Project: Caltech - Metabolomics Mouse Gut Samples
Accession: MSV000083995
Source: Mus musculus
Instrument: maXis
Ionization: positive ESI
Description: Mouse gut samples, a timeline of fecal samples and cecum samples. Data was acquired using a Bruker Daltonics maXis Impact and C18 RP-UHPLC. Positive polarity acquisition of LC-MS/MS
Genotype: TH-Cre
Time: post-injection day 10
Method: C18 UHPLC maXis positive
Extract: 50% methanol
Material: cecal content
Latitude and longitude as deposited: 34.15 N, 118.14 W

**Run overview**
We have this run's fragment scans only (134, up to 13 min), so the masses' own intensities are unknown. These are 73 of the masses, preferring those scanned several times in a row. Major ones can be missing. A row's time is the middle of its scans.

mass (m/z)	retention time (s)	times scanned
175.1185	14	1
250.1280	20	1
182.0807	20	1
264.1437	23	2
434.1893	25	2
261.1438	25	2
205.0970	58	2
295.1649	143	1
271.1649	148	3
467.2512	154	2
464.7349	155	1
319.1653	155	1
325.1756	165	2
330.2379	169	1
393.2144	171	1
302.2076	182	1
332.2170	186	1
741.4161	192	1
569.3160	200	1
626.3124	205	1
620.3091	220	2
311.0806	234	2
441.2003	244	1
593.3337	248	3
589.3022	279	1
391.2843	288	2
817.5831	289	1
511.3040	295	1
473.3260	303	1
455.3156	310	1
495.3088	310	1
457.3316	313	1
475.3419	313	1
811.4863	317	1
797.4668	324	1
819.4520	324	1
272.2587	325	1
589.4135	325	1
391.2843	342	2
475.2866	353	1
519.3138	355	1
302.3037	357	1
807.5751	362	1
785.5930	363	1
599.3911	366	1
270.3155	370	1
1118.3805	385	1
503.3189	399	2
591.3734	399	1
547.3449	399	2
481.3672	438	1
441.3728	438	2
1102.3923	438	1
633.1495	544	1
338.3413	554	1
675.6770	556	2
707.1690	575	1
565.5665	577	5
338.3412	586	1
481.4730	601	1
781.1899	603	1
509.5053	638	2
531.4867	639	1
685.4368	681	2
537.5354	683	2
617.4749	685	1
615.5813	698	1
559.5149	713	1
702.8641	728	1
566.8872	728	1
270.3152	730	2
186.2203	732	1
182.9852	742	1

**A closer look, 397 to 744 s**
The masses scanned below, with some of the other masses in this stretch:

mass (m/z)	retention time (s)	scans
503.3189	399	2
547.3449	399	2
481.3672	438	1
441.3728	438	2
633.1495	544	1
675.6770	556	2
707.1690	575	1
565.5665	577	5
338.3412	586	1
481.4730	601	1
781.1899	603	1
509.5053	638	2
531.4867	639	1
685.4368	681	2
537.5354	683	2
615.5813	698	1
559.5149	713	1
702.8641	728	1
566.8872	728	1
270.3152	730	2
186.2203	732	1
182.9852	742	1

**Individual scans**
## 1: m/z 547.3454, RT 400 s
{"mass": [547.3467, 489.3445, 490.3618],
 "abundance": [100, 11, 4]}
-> Tentative composition C26H52NaO10+. A better scan would help confirm this.

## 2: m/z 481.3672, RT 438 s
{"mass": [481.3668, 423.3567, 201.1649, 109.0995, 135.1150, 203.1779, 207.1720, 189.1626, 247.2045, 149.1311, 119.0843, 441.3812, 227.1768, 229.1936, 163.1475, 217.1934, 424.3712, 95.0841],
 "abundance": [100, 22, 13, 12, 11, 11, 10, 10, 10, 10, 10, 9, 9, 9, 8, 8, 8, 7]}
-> Tentative composition C30H50NaO3+. A better scan would help confirm this.
Peaks: 163.1475: C12H19+; 207.1720: C12H24NaO+; 247.2045: C17H27O+; 424.3712: C30H48O+•; 481.3668: precursor

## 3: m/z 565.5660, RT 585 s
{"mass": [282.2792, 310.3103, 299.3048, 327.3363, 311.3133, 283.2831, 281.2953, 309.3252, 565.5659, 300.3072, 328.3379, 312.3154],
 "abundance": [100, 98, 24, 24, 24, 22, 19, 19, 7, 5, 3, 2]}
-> Likely N-[2-(hexadecanoylamino)ethyl]octadecanamide, CCCCCCCCCCCCCCCCCC(=O)NCCNC(=O)CCCCCCCCCCCCCCC or a close isomer (C36H72N2O2, [M+H]+). Likely class: Fatty Acyls.
Peaks: 281.2953: C18H37N2+; 282.2792: C18H36NO+; 299.3048: C18H39N2O+; 309.3252: C20H41N2+; 310.3103: C20H40NO+; 327.3363: C20H43N2O+; 565.5659: precursor

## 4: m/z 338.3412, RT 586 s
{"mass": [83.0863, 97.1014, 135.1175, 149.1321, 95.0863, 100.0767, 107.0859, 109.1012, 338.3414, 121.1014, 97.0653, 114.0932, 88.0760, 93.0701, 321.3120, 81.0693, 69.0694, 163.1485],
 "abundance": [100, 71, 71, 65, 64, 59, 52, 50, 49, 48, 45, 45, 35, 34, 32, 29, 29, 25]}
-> Ion C22H44NO+, likely [M+H]+ of C22H43NO; structure open.
Peaks: 69.0694: C5H9+; 81.0693: C6H9+; 83.0863: C6H11+; 88.0760: C4H10NO+; 93.0701: C7H9+; 95.0863: C7H11+; 97.0653: C6H9O+; 97.1014: C7H13+; 107.0859: C8H11+; 109.1012: C8H13+; 121.1014: C9H13+; 135.1175: C10H15+; 149.1321: C11H17+; 163.1485: C12H19+; 338.3414: precursor

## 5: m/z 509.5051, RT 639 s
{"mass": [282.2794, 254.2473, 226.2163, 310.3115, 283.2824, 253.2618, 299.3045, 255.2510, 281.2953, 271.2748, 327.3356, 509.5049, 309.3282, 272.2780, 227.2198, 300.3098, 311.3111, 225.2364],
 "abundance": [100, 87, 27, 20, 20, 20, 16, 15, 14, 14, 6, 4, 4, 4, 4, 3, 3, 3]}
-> Tentatively N-[2-(tetradecanoylamino)ethyl]hexadecanamide, CCCCCCCCCCCCCCCC(=O)NCCNC(=O)CCCCCCCCCCCCC or a related isomer (C32H64N2O2, [M+H]+).
Peaks: 226.2163: C14H28NO+; 254.2473: C16H32NO+; 271.2748: C16H35N2O+; 281.2953: C18H37N2+; 282.2794: C18H36NO+; 299.3045: C18H39N2O+; 310.3115: C20H40NO+; 327.3356: C20H43N2O+; 509.5049: precursor

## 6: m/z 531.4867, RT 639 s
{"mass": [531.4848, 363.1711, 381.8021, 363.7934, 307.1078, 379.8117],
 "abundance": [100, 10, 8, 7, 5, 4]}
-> Appears at about the same time as scan 5, and the two masses fit one molecule, C32H64N2O2, as [M+H]+ there and [M+Na]+ here. So this ion is probably C32H64N2NaO2+.

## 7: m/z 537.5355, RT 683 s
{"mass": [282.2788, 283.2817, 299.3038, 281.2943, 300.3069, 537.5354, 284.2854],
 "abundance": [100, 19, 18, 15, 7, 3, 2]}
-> Tentatively N-[2-(hexadecanoylamino)ethyl]hexadecanamide, CCCCCCCCCCCCCCCC(=O)NCCNC(=O)CCCCCCCCCCCCCCC or a related isomer (C34H68N2O2, [M+H]+). Likely class: Fatty Acyls.
Peaks: 281.2943: C18H37N2+; 282.2788: C18H36NO+; 537.5354: precursor

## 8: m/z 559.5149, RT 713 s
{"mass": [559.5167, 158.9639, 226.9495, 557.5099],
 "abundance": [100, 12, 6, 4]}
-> Likely inorganic or metal-containing ion. A better scan would help confirm this.

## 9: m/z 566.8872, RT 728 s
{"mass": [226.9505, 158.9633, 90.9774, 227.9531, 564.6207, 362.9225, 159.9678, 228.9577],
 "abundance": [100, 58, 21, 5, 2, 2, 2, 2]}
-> Likely salt cluster ion.

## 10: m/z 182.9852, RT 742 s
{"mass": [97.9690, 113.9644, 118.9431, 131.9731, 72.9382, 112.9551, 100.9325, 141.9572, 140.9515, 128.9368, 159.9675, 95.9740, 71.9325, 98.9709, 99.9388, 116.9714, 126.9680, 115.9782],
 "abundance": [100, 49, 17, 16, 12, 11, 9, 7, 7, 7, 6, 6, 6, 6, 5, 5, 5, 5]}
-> Likely inorganic or metal-containing ion.

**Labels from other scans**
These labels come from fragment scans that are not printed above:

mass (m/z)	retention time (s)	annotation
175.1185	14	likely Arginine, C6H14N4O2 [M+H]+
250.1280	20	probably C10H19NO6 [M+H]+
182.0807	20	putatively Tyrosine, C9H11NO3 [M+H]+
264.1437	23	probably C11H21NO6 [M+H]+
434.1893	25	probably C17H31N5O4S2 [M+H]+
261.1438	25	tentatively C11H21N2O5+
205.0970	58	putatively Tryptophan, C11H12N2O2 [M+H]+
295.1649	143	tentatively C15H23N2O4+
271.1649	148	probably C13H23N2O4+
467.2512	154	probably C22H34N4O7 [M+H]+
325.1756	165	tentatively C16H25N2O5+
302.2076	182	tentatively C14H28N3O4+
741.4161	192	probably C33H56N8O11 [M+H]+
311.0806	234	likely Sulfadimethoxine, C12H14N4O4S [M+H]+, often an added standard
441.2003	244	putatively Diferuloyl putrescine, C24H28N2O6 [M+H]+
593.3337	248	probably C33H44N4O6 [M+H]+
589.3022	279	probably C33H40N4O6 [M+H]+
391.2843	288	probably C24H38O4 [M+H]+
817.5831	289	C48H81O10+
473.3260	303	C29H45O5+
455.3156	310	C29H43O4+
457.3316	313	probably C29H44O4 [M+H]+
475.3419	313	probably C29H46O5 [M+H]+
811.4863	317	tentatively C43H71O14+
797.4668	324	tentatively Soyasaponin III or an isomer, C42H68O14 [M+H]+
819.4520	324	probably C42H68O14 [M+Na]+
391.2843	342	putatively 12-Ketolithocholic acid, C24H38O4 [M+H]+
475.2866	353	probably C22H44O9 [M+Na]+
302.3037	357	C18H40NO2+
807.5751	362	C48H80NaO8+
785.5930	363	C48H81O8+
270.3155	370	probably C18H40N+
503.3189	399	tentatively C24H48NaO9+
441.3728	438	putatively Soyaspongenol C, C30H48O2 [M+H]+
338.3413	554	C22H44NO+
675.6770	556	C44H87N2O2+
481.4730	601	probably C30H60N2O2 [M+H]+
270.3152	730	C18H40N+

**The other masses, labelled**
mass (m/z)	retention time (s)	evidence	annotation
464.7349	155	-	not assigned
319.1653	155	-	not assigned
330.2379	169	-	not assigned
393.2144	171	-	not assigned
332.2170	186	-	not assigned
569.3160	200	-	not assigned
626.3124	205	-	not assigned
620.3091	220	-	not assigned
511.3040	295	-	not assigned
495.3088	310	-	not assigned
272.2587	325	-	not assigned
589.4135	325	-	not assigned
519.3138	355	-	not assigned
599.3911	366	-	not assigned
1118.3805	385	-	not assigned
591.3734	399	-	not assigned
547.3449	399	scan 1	tentatively C26H52NaO10+
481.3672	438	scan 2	tentatively C30H50NaO3+
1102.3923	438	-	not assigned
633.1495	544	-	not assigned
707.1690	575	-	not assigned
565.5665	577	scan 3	likely N-[2-(hexadecanoylamino)ethyl]octadecanamide or an isomer, C36H72N2O2 [M+H]+, usually a lab contaminant
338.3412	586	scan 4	probably C22H43NO [M+H]+
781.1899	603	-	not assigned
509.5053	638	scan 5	tentatively N-[2-(tetradecanoylamino)ethyl]hexadecanamide or an isomer, C32H64N2O2 [M+H]+, usually a lab contaminant
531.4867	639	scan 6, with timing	probably [M+Na]+ of the molecule that gives 509.5053 (C32H64N2O2), usually a lab contaminant
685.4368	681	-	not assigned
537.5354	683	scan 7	tentatively N-[2-(hexadecanoylamino)ethyl]hexadecanamide or an isomer, C34H68N2O2 [M+H]+, usually a lab contaminant
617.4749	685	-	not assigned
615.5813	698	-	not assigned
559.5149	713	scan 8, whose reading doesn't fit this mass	not assigned
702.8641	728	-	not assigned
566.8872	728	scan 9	probably a salt cluster ion
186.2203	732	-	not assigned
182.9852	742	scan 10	probably an inorganic or metal-containing ion

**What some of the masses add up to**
- At 638 s, 2 masses probably come from one molecule, tentatively N-[2-(tetradecanoylamino)ethyl]hexadecanamide or an isomer (C32H64N2O2), usually a lab contaminant: 509.5053 [M+H]+ and 531.4867 [M+Na]+.